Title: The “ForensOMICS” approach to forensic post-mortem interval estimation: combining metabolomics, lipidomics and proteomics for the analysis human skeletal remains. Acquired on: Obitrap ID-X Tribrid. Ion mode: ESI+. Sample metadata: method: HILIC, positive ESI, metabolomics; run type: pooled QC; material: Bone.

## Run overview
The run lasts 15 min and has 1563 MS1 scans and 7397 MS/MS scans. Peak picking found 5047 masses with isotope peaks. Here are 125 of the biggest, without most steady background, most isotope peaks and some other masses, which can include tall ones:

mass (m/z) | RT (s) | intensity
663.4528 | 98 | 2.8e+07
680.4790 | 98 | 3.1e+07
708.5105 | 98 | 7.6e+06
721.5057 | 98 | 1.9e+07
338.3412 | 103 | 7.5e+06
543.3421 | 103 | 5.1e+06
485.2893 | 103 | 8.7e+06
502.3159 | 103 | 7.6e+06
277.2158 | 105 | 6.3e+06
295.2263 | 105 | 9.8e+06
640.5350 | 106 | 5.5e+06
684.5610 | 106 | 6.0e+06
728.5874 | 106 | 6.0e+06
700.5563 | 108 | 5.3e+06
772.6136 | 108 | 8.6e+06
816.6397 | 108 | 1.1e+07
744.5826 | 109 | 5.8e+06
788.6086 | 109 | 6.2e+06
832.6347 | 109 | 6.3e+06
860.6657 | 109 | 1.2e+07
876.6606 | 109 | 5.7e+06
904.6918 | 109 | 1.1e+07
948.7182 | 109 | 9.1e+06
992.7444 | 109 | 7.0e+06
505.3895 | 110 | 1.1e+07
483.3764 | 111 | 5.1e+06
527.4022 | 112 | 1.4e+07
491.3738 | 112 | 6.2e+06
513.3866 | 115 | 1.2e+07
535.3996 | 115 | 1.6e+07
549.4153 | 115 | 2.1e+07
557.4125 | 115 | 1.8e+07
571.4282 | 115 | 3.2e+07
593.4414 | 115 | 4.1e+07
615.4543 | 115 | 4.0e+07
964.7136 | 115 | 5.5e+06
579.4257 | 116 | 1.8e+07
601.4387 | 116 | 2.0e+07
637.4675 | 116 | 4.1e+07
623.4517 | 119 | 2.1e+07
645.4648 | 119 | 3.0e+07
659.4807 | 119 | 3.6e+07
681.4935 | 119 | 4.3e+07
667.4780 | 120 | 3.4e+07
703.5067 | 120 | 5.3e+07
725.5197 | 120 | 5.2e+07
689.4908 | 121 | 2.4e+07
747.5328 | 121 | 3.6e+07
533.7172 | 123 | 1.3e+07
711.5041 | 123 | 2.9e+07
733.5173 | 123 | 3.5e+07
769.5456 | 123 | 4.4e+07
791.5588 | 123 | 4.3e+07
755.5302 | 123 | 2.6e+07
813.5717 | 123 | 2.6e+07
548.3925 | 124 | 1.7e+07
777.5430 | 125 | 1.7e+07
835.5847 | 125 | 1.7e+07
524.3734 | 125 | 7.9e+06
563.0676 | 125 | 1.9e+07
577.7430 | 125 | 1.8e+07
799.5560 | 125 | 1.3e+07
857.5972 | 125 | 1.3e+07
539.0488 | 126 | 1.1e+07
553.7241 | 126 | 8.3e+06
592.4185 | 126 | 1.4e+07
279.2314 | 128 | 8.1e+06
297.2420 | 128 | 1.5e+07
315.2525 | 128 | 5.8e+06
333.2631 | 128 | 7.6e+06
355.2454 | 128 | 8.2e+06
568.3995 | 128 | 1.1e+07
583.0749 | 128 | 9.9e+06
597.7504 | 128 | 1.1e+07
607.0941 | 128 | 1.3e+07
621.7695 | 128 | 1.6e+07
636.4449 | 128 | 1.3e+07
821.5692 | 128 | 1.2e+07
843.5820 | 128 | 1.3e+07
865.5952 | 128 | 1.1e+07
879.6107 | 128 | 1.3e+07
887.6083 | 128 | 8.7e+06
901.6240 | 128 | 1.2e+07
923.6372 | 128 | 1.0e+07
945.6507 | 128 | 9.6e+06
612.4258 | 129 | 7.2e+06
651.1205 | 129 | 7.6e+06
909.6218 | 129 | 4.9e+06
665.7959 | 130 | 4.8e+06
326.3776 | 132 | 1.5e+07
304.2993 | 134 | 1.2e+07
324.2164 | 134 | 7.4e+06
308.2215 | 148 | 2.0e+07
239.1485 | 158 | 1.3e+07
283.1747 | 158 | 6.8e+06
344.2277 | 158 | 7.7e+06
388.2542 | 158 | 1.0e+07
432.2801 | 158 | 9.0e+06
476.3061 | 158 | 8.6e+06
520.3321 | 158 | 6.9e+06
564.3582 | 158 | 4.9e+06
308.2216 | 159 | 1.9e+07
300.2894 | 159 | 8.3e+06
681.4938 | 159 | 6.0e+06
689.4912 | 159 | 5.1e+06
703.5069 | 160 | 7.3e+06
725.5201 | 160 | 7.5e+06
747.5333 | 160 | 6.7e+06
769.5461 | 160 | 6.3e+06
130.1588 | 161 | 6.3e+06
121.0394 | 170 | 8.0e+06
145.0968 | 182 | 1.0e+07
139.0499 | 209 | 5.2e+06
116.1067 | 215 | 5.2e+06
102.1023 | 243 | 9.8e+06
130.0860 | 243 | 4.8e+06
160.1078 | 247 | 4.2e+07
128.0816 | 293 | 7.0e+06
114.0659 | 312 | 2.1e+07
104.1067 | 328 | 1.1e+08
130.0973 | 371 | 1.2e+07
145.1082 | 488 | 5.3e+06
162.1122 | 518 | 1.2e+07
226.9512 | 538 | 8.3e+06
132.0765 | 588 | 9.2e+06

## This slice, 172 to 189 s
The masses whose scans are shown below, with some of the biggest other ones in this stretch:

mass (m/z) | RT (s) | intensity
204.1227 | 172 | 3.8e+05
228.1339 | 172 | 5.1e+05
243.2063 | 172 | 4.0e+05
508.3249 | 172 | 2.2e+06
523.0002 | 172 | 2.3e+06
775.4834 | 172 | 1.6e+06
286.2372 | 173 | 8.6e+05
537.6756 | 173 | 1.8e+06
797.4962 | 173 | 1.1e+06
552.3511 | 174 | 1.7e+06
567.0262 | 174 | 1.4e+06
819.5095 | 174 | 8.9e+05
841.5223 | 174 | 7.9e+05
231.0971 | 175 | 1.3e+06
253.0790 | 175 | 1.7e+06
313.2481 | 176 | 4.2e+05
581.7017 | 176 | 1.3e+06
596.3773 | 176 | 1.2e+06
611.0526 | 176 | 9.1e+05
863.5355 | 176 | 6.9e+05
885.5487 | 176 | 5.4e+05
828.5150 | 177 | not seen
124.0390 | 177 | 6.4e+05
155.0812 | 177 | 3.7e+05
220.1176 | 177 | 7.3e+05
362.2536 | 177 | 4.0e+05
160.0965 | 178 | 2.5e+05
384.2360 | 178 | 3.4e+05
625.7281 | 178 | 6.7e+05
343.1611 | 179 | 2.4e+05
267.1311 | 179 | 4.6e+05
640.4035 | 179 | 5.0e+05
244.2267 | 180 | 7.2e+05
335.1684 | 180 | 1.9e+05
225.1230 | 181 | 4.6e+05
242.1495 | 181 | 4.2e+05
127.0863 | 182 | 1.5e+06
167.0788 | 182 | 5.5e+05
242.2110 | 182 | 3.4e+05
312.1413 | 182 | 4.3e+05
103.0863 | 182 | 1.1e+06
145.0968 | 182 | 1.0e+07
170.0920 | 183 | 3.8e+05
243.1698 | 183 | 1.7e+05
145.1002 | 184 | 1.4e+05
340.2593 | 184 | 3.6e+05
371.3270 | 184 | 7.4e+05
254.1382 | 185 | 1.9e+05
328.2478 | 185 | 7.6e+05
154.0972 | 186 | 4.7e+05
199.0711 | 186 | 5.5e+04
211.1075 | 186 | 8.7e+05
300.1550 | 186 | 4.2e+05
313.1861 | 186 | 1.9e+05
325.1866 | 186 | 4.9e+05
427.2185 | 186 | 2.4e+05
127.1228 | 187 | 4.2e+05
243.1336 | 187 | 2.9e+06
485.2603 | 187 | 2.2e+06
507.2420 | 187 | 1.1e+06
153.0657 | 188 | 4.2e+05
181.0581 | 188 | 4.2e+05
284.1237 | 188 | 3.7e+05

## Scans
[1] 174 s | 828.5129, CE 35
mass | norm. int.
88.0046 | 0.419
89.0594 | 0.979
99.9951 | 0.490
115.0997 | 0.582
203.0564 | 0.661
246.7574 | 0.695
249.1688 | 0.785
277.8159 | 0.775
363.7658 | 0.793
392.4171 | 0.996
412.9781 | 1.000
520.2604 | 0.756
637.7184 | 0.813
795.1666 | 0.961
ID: Ion formula probably C36H78NO19+. This scan alone may not settle the call. Some main peaks are unassigned, so the spectrum may be mixed.

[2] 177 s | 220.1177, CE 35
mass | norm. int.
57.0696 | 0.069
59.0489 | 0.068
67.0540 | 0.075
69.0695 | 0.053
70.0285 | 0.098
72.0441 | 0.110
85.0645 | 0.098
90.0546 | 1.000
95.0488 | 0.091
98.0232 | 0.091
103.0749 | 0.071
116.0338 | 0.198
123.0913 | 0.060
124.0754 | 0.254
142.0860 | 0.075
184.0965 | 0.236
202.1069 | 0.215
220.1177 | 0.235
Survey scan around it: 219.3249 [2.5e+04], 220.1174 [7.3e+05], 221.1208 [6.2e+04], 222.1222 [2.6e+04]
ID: pantothenic acid, C9H17NO5, [M+H]+, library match (level 2). SMILES CC(C)(CO)C(O)C(=O)NCCC(=O)O Stereochemistry is not determined.
Peak formulas, by exact mass: m/z 220.1177 C9H18NO5+ (precursor); m/z 202.1069 C9H16NO4+; m/z 184.0965 C9H14NO3+; m/z 142.0860 C7H12NO2+; m/z 124.0754 C7H10NO+; m/z 116.0338 C4H6NO3+ (*C(=O)NCCC(=O)O); m/z 103.0749 C5H11O2+ (*C(O)C(C)(C)CO); m/z 98.0232 C4H4NO2+; m/z 95.0488 C6H7O+; m/z 90.0546 C3H8NO2+; m/z 85.0645 C5H9O+; m/z 72.0441 C3H6NO+; m/z 70.0285 C3H4NO+; m/z 69.0695 C5H9+; m/z 67.0540 C5H7+; m/z 59.0489 C3H7O+; m/z 57.0696 C4H9+

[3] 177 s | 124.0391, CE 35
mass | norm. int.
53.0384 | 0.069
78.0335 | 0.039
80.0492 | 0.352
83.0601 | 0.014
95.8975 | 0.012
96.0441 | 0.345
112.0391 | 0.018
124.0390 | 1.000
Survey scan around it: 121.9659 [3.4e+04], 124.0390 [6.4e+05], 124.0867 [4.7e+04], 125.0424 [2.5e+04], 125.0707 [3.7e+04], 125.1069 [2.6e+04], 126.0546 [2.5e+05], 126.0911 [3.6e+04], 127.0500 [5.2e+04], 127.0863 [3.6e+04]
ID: The ion is C6H6NO2+. Confidence 1.00.
Peak formulas, by exact mass: m/z 124.0390 C6H6NO2+ (precursor); m/z 96.0441 C5H6NO+; m/z 80.0492 C5H6N+; m/z 78.0335 C5H4N+; m/z 53.0384 C4H5+

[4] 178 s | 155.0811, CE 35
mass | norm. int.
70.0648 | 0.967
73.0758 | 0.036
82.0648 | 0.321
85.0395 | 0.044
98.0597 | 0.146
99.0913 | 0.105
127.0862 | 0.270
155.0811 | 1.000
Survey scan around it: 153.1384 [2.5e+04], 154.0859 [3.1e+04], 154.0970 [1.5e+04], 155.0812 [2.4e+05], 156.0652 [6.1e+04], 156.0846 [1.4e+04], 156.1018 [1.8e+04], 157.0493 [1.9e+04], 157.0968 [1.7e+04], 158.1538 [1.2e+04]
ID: Likely Cyclo-prolylglycine, O=C1NCC(=O)N2CCCC12 or a close isomer (C7H10N2O2, [M+H]+). Confidence 0.90.
Peak formulas, by exact mass: m/z 155.0811 C7H11N2O2+ (precursor); m/z 127.0862 C6H11N2O+; m/z 99.0913 C5H11N2+; m/z 98.0597 C5H8NO+; m/z 85.0395 C3H5N2O+; m/z 82.0648 C5H8N+; m/z 70.0648 C4H8N+

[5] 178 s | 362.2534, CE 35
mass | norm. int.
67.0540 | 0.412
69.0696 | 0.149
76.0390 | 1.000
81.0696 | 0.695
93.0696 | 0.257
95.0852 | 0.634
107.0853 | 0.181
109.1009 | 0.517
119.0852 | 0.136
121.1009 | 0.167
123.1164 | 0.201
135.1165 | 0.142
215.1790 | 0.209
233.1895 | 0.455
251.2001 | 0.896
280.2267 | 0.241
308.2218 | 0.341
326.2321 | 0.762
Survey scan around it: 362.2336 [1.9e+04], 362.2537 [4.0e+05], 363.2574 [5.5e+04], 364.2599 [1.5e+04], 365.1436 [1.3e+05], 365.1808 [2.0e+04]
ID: The ion is C18H36NO6+. Confidence 1.00.
Peak formulas, by exact mass: m/z 326.2321 C18H32NO4+; m/z 308.2218 C18H30NO3+; m/z 280.2267 C17H30NO2+; m/z 251.2001 C16H27O2+; m/z 233.1895 C16H25O+; m/z 215.1790 C16H23+; m/z 135.1165 C10H15+; m/z 123.1164 C9H15+; m/z 121.1009 C9H13+; m/z 119.0852 C9H11+; m/z 109.1009 C8H13+; m/z 107.0853 C8H11+; m/z 95.0852 C7H11+; m/z 93.0696 C7H9+; m/z 81.0696 C6H9+; m/z 76.0390 C2H6NO2+; m/z 69.0696 C5H9+; m/z 67.0540 C5H7+

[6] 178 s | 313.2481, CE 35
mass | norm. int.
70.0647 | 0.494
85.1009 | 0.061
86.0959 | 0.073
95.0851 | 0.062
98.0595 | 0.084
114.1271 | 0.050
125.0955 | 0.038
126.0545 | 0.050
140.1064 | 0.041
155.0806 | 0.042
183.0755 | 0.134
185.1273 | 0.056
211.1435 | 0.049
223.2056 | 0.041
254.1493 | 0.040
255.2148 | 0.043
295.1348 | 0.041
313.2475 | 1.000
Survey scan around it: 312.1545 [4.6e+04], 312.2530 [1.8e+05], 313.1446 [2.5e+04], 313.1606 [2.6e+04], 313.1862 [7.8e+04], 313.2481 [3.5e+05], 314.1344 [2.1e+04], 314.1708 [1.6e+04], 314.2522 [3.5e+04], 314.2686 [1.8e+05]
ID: The ion is C17H33N2O3+. This scan alone may not settle the call. Confidence 0.94.
Peak formulas, by exact mass: m/z 313.2475 C17H33N2O3+ (precursor); m/z 223.2056 C15H27O+; m/z 211.1435 C11H19N2O2+; m/z 185.1273 C9H17N2O2+; m/z 155.0806 C7H11N2O2+; m/z 140.1064 C8H14NO+; m/z 126.0545 C6H8NO2+; m/z 125.0955 C8H13O+; m/z 114.1271 C7H16N+; m/z 98.0595 C5H8NO+; m/z 95.0851 C7H11+; m/z 86.0959 C5H12N+; m/z 85.1009 C6H13+; m/z 70.0647 C4H8N+

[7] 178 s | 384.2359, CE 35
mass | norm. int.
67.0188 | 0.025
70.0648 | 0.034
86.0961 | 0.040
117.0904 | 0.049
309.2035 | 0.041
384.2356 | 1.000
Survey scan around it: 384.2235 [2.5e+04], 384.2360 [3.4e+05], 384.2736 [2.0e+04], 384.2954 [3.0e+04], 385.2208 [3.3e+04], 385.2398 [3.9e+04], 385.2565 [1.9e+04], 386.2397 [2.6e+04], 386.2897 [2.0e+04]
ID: Ion C18H35NNaO6+, likely [M+Na]+ of C18H35NO6; structure open. This ion alone may not settle the call. Confidence 0.92.
Peak formulas, by exact mass: m/z 384.2356 C18H35NNaO6+ (precursor); m/z 309.2035 C16H30NaO4+; m/z 117.0904 C6H13O2+; m/z 86.0961 C5H12N+; m/z 70.0648 C4H8N+

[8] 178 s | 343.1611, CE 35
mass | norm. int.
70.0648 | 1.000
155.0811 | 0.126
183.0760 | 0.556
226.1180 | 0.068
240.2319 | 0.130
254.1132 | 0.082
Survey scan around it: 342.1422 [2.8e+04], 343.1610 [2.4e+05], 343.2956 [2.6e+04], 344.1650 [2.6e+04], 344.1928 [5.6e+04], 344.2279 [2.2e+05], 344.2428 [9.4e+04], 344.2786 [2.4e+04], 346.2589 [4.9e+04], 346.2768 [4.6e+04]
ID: The ion is C14H23N4O6+. Confidence 0.92.
Peak formulas, by exact mass: m/z 254.1132 C11H16N3O4+; m/z 226.1180 C10H16N3O3+; m/z 183.0760 C8H11N2O3+; m/z 155.0811 C7H11N2O2+; m/z 70.0648 C4H8N+

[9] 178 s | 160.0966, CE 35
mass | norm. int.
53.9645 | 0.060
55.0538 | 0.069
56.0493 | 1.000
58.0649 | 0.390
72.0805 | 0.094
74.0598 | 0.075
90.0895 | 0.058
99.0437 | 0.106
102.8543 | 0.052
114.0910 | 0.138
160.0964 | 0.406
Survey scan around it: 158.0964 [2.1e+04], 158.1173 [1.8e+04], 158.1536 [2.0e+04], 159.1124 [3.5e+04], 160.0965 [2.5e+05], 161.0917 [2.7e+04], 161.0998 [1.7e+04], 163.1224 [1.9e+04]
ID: Ion C7H14NO3+, likely [M+H]+ of C7H13NO3; structure open. Confidence 0.96.
Peak formulas, by exact mass: m/z 160.0964 C7H14NO3+ (precursor); m/z 114.0910 C6H12NO+; m/z 99.0437 C5H7O2+; m/z 74.0598 C3H8NO+; m/z 72.0805 C4H10N+; m/z 58.0649 C3H8N+; m/z 56.0493 C3H6N+; m/z 55.0538 C4H7+

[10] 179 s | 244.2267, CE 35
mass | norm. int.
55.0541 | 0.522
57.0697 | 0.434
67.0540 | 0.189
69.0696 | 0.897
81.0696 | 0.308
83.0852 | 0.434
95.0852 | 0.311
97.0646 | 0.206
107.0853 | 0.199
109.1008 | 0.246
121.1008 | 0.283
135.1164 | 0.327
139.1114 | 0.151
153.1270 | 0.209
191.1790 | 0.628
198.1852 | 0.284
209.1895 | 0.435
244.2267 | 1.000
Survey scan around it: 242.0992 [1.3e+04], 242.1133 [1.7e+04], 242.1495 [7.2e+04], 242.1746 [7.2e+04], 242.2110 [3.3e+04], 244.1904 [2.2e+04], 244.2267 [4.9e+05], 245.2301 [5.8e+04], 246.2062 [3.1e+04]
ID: Ion C14H30NO2+, likely [M+H]+ of C14H29NO2; structure open. Confidence 0.81. Likely class: Fatty Acyls.
Peak formulas, by exact mass: m/z 244.2267 C14H30NO2+ (precursor); m/z 209.1895 C14H25O+; m/z 198.1852 C12H24NO+; m/z 191.1790 C14H23+; m/z 121.1008 C9H13+; m/z 109.1008 C8H13+; m/z 107.0853 C8H11+; m/z 97.0646 C6H9O+; m/z 95.0852 C7H11+; m/z 83.0852 C6H11+; m/z 81.0696 C6H9+; m/z 69.0696 C5H9+; m/z 67.0540 C5H7+; m/z 57.0697 C4H9+; m/z 55.0541 C4H7+

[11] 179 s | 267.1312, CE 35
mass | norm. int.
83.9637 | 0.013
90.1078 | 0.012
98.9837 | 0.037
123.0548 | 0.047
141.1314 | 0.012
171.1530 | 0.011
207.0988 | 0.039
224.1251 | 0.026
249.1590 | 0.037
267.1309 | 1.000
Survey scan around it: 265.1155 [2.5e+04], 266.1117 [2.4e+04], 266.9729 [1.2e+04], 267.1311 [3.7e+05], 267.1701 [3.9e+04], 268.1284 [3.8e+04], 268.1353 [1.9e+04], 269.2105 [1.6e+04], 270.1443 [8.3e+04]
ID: Ion formula probably C11H20N2NaO4+. This scan alone may not settle the call. Confidence 0.87.
Peak formulas, by exact mass: m/z 267.1309 C11H20N2NaO4+ (precursor); m/z 224.1251 C10H19NNaO3+; m/z 207.0988 C10H16NaO3+; m/z 123.0548 C6H7N2O+

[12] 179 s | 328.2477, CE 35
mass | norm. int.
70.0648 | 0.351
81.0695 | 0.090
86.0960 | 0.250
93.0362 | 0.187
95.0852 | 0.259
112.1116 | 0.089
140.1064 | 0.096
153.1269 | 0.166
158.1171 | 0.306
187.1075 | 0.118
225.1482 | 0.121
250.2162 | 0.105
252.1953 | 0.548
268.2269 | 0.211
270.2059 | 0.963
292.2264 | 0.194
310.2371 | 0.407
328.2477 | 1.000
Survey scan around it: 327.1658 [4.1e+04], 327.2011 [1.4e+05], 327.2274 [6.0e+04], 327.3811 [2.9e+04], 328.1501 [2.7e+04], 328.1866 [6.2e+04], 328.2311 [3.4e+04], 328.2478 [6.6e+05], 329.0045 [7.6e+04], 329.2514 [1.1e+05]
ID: Ion C18H34NO4+, likely [M+H]+ of C18H33NO4; structure open. Confidence 0.75.
Peak formulas, by exact mass: m/z 328.2477 C18H34NO4+ (precursor); m/z 310.2371 C18H32NO3+; m/z 292.2264 C18H30NO2+; m/z 270.2059 C15H28NO3+; m/z 268.2269 C16H30NO2+; m/z 252.1953 C15H26NO2+; m/z 250.2162 C16H28NO+; m/z 225.1482 C13H21O3+; m/z 158.1171 C8H16NO2+; m/z 153.1269 C10H17O+; m/z 140.1064 C8H14NO+; m/z 112.1116 C7H14N+; m/z 95.0852 C7H11+; m/z 86.0960 C5H12N+; m/z 81.0695 C6H9+; m/z 70.0648 C4H8N+

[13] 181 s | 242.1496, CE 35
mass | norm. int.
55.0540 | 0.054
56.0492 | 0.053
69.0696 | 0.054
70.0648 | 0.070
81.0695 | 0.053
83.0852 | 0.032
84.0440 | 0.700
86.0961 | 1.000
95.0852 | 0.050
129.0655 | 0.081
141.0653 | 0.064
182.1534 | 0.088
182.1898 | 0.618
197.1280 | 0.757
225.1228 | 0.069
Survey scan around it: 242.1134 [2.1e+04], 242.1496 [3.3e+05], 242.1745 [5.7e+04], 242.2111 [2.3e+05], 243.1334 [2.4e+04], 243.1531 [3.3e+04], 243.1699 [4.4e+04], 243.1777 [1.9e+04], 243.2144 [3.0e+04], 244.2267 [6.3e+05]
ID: Tentatively CC(C)CC1NC(=O)C(CCC(N)=O)NC1=O or a related isomer (C11H19N3O3, [M+H]+). Confidence 0.60.
Peak formulas, by exact mass: m/z 225.1228 C11H17N2O3+; m/z 197.1280 C10H17N2O2+; m/z 141.0653 C6H9N2O2+; m/z 129.0655 C5H9N2O2+; m/z 95.0852 C7H11+; m/z 86.0961 C5H12N+; m/z 84.0440 C4H6NO+; m/z 81.0695 C6H9+; m/z 70.0648 C4H8N+; m/z 69.0696 C5H9+; m/z 56.0492 C3H6N+; m/z 55.0540 C4H7+

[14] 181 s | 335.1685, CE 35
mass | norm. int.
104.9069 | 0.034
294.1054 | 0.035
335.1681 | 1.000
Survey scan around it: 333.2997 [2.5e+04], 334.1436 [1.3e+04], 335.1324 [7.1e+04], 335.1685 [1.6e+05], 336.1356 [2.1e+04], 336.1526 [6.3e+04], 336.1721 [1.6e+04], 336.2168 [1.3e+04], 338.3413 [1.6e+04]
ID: The ion is C14H24N4NaO4+. This ion alone may not settle the call.

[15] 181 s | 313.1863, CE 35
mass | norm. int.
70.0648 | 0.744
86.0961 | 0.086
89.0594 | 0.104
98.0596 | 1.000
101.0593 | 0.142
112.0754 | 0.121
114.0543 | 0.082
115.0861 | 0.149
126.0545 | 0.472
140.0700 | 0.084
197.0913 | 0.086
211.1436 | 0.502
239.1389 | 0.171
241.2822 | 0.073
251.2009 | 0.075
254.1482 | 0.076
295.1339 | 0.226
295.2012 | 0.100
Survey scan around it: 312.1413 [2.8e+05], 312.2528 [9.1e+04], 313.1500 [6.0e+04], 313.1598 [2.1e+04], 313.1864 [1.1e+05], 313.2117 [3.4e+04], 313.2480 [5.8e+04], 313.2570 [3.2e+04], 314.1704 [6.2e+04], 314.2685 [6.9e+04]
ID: Ion C14H25N4O4+, likely [M+H]+ of C14H24N4O4; structure open. Confidence 0.74. The spectrum may be mixed.
Peak formulas, by exact mass: m/z 254.1482 C12H20N3O3+; m/z 239.1389 C12H19N2O3+; m/z 211.1436 C11H19N2O2+; m/z 197.0913 C9H13N2O3+; m/z 140.0700 C7H10NO2+; m/z 126.0545 C6H8NO2+; m/z 115.0861 C5H11N2O+; m/z 114.0543 C5H8NO2+; m/z 112.0754 C6H10NO+; m/z 101.0593 C5H9O2+; m/z 98.0596 C5H8NO+; m/z 86.0961 C5H12N+; m/z 70.0648 C4H8N+
Candidates for C14H24N4O4 [M+H]+, with the chance of each: 0.12 CC(C)CC(NC(=O)C1CCCN1C=O)C(=O)NCC(N)=O; 0.04 CCC(C)C(NC(=O)C1CCCN1C=O)C(=O)NCC(N)=O (in silico); 0.84 not listed

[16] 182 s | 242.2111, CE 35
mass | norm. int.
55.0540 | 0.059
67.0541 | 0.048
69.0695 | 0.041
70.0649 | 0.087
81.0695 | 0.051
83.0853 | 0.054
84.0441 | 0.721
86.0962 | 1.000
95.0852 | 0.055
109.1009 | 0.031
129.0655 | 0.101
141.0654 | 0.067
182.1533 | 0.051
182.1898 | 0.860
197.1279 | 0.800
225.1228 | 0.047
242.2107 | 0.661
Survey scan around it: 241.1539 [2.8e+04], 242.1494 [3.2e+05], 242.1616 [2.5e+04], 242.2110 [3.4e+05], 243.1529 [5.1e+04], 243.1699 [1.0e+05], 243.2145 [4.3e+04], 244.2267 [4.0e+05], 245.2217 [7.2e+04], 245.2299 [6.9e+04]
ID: The ion is C14H28NO2+. Confidence 0.95.
Peak formulas, by exact mass: m/z 242.2107 C14H28NO2+ (precursor); m/z 182.1898 C12H24N+; m/z 182.1533 C11H20NO+; m/z 95.0852 C7H11+; m/z 86.0962 C5H12N+; m/z 84.0441 C4H6NO+; m/z 83.0853 C6H11+; m/z 81.0695 C6H9+; m/z 70.0649 C4H8N+; m/z 69.0695 C5H9+; m/z 67.0541 C5H7+; m/z 55.0540 C4H7+

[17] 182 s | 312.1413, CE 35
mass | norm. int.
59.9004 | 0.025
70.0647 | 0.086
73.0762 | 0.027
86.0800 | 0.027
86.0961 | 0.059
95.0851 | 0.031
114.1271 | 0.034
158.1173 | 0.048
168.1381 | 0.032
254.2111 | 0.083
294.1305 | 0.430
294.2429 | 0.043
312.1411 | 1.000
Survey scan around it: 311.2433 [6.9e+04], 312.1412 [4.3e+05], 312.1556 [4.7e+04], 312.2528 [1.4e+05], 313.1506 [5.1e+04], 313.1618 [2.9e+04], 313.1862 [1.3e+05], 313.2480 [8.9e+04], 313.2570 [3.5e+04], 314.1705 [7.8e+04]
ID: Candidate ion formulas, none certain: C13H23NNaO6+ 0.60; C19H22NOS+ 0.40. Top candidate: [M+Na]+ of C13H23NO6. Under C13H23NNaO6+: fragments: 294.1305 C13H21NNaO5+, 168.1381 C10H18NO+, 158.1173 C8H16NO2+, 114.1271 C7H16N+, 95.0851 C7H11+, 86.0961 C5H12N+, 70.0647 C4H8N+. Mass differences fit H2O to 294.1305.

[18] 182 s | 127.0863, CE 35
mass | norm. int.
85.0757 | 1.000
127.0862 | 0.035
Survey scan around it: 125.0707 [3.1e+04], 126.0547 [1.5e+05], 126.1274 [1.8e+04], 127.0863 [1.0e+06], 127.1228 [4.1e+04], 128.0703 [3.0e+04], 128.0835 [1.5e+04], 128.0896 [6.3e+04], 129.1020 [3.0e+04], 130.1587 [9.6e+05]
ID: Ion C6H11N2O+, likely [M+H]+ of C6H10N2O; structure open. This scan alone may not settle the call. Confidence 0.80.
Peak formulas, by exact mass: m/z 127.0862 C6H11N2O+ (precursor); m/z 85.0757 C4H9N2+

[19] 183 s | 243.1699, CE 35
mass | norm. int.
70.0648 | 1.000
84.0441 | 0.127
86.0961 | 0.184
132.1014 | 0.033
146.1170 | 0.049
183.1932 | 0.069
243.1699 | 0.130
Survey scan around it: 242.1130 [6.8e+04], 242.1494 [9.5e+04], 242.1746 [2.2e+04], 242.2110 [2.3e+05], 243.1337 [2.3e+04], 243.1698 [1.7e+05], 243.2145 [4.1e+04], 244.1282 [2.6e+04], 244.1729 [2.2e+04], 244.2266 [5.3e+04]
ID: Ion C12H23N2O3+, likely [M+H]+ of C12H22N2O3; structure open. Confidence 0.96.
Peak formulas, by exact mass: m/z 243.1699 C12H23N2O3+ (precursor); m/z 146.1170 C7H16NO2+; m/z 86.0961 C5H12N+; m/z 84.0441 C4H6NO+; m/z 70.0648 C4H8N+

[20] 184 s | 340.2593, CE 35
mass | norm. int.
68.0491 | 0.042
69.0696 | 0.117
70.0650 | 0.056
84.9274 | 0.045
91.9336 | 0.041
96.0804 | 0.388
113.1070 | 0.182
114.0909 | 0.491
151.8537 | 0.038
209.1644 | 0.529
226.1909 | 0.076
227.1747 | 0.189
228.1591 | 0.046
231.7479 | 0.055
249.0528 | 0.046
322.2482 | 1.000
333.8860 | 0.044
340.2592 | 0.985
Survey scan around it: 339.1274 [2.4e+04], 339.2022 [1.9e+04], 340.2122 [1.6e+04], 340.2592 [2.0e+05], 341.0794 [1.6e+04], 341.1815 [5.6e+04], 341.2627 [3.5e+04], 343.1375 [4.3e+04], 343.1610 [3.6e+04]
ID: [M+H]+ of C18H33N3O3, probably O=C1CCCCCNC(=O)CCCCCNC(=O)CCCCCN1. Confidence 0.75.
Peak formulas, by exact mass: m/z 340.2592 C18H34N3O3+ (precursor); m/z 322.2482 C18H32N3O2+; m/z 228.1591 C12H22NO3+; m/z 227.1747 C12H23N2O2+; m/z 226.1909 C12H24N3O+; m/z 209.1644 C12H21N2O+; m/z 114.0909 C6H12NO+; m/z 113.1070 C6H13N2+; m/z 96.0804 C6H10N+; m/z 70.0650 C4H8N+; m/z 69.0696 C5H9+; m/z 68.0491 C4H6N+
Candidates for C18H33N3O3 [M+H]+, with the chance of each: 0.75 O=C1CCCCCNC(=O)CCCCCNC(=O)CCCCCN1; 0.25 not listed

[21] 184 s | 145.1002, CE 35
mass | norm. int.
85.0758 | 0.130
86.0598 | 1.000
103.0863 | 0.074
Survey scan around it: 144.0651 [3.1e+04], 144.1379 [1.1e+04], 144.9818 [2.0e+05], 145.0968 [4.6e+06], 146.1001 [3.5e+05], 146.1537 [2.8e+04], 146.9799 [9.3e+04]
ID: No annotation. The spectrum may be mixed.

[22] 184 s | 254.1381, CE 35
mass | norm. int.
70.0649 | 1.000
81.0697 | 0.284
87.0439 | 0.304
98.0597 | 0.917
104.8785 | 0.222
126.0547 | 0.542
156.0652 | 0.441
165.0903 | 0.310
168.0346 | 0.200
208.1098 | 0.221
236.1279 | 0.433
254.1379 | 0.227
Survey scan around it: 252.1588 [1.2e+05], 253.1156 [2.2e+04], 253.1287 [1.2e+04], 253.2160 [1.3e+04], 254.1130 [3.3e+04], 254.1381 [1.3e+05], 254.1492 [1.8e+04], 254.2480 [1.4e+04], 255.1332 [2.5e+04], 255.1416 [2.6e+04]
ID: Ion formula probably C13H20NO4+. Confidence 0.90.
Peak formulas, by exact mass: m/z 254.1379 C13H20NO4+ (precursor); m/z 236.1279 C13H18NO3+; m/z 165.0903 C10H13O2+; m/z 156.0652 C7H10NO3+; m/z 126.0547 C6H8NO2+; m/z 98.0597 C5H8NO+; m/z 87.0439 C4H7O2+; m/z 81.0697 C6H9+; m/z 70.0649 C4H8N+

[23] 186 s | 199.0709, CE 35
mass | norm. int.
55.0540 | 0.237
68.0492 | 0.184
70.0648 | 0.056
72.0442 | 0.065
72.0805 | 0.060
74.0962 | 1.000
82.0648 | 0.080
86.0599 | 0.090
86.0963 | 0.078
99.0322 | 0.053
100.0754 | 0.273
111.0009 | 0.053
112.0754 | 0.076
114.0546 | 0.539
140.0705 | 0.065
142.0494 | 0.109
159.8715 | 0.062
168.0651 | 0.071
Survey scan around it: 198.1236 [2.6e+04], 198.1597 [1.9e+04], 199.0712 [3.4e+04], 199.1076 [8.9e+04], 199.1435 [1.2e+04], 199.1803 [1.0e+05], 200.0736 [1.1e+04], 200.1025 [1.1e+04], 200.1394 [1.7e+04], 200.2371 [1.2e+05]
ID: No annotation. The spectrum may be mixed.

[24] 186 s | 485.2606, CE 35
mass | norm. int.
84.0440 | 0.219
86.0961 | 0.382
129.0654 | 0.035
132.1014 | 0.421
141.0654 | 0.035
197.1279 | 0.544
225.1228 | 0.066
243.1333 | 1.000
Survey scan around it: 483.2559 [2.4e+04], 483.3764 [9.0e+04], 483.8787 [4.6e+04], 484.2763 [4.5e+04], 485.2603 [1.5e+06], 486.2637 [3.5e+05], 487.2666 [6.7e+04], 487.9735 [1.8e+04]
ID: Ion formula probably C22H37N4O8+. Confidence 0.90. Likely class: Carboxylic acids and derivatives.
Peak formulas, by exact mass: m/z 243.1333 C11H19N2O4+; m/z 225.1228 C11H17N2O3+; m/z 197.1279 C10H17N2O2+; m/z 132.1014 C6H14NO2+; m/z 86.0961 C5H12N+; m/z 84.0440 C4H6NO+

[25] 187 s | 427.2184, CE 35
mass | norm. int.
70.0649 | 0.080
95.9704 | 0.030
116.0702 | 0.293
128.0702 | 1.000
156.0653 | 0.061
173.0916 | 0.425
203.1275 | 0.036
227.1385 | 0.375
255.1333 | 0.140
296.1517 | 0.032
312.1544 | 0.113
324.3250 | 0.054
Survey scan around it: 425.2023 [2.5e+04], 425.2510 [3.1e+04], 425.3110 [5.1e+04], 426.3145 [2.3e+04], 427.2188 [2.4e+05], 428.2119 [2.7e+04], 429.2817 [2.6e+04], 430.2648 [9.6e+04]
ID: Ion formula probably C19H31N4O7+. Confidence 0.57.
Peak formulas, by exact mass: m/z 312.1544 C14H22N3O5+; m/z 255.1333 C12H19N2O4+; m/z 227.1385 C11H19N2O3+; m/z 173.0916 C7H13N2O3+; m/z 156.0653 C7H10NO3+; m/z 128.0702 C6H10NO2+; m/z 116.0702 C5H10NO2+; m/z 70.0649 C4H8N+

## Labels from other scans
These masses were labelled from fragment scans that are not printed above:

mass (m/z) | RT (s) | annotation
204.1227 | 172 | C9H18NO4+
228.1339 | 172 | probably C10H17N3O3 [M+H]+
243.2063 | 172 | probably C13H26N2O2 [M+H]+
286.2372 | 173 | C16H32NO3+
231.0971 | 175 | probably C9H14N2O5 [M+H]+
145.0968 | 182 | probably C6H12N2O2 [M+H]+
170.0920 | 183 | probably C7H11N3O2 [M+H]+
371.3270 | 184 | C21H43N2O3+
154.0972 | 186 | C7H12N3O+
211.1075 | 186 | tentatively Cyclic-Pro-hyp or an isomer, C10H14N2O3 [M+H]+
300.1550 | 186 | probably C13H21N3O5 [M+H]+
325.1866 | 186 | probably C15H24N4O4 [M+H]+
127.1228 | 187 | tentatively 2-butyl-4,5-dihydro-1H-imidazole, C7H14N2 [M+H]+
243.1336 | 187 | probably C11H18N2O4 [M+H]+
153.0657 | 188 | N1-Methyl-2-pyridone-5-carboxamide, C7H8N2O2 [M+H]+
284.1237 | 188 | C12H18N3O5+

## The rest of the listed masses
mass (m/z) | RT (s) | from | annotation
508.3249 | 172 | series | probably a PEG-type polymer or detergent, one of a series 44.026 Da apart in neutral mass
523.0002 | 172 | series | probably a PEG-type polymer or detergent, one of a series 44.026 Da apart in neutral mass
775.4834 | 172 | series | probably a PEG-type polymer or detergent, one of a series 44.026 Da apart in neutral mass
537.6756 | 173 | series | probably a PEG-type polymer or detergent, one of a series 44.026 Da apart in neutral mass
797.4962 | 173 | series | probably a PEG-type polymer or detergent, one of a series 44.026 Da apart in neutral mass
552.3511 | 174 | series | probably a PEG-type polymer or detergent, one of a series 44.026 Da apart in neutral mass
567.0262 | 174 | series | probably a PEG-type polymer or detergent, one of a series 44.026 Da apart in neutral mass
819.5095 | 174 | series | probably a PEG-type polymer or detergent, one of a series 44.026 Da apart in neutral mass
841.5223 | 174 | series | probably a PEG-type polymer or detergent, one of a series 44.026 Da apart in neutral mass
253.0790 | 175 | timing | probably [M+Na]+ of the molecule that gives 231.0971 (C9H14N2O5)
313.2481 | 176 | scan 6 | probably C17H33N2O3+
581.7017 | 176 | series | probably a PEG-type polymer or detergent, one of a series 44.026 Da apart in neutral mass
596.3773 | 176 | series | probably a PEG-type polymer or detergent, one of a series 44.026 Da apart in neutral mass
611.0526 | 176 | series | probably a PEG-type polymer or detergent, one of a series 44.026 Da apart in neutral mass
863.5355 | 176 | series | probably a PEG-type polymer or detergent, one of a series 44.026 Da apart in neutral mass
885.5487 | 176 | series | probably a PEG-type polymer or detergent, one of a series 44.026 Da apart in neutral mass
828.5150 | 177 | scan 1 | tentatively C36H78NO19+ (the spectrum may be mixed) (not in the survey scan, so doubtful)
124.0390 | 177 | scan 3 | C6H6NO2+
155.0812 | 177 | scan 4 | likely Cyclo-prolylglycine or an isomer, C7H10N2O2 [M+H]+
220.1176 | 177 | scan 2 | putatively pantothenic acid, C9H17NO5 [M+H]+
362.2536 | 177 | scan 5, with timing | probably [M+H]+ of the molecule that gives 384.2360 (C18H35NO6)
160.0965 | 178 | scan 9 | probably C7H13NO3 [M+H]+
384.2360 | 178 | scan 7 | probably C18H35NO6 [M+Na]+
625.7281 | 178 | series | probably a PEG-type polymer or detergent, one of a series 44.026 Da apart in neutral mass
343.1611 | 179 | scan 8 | C14H23N4O6+
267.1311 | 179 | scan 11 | tentatively C11H20N2NaO4+
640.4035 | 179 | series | probably a PEG-type polymer or detergent, one of a series 44.026 Da apart in neutral mass
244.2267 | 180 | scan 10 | probably C14H29NO2 [M+H]+
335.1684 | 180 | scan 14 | probably C14H24N4NaO4+
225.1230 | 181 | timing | probably [M+H-NH3]+ of the molecule that gives 242.1495 (tentatively CC(C)CC1NC(=O)C(CCC(N)=O)NC1=O or an isomer)
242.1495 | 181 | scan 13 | tentatively CC(C)CC1NC(=O)C(CCC(N)=O)NC1=O or an isomer, C11H19N3O3 [M+H]+
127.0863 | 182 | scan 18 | probably C6H10N2O [M+H]+
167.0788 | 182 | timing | probably [M+Na]+ of the molecule that gives 145.0968 (C6H12N2O2)
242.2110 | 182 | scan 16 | C14H28NO2+
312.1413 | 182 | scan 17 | unlabelled
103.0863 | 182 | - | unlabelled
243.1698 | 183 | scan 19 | probably C12H22N2O3 [M+H]+
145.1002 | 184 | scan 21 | unlabelled
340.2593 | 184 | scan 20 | likely O=C1CCCCCNC(=O)CCCCCNC(=O)CCCCCN1, C18H33N3O3 [M+H]+, usually a lab contaminant
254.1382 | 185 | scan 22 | tentatively C13H20NO4+
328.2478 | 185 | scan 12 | probably C18H33NO4 [M+H]+
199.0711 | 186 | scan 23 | unlabelled
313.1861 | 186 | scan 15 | probably C14H24N4O4 [M+H]+ (the spectrum may be mixed)
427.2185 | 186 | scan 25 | tentatively C19H31N4O7+
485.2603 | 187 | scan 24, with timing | probably [2M+H]+ of the molecule that gives 243.1336 (C11H18N2O4)
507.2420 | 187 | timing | probably [2M+Na]+ of the molecule that gives 243.1336 (C11H18N2O4)
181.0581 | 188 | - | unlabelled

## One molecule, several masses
- At 175 s, 2 masses probably come from one molecule, C9H14N2O5: 231.0971 [M+H]+ and 253.0790 [M+Na]+.
- At 178 s, 2 masses probably come from one molecule, C18H35NO6: 384.2360 [M+Na]+ and 362.2536 [M+H]+.
- At 181 s, 2 masses probably come from one molecule, tentatively CC(C)CC1NC(=O)C(CCC(N)=O)NC1=O or an isomer (C11H19N3O3): 242.1495 [M+H]+ and 225.1230 [M+H-NH3]+.
- At 182 s, 2 masses probably come from one molecule, C6H12N2O2: 145.0968 [M+H]+ and 167.0788 [M+Na]+.
- At 187 s, 3 masses probably come from one molecule, C11H18N2O4: 243.1336 [M+H]+, 485.2603 [2M+H]+ and 507.2420 [2M+Na]+.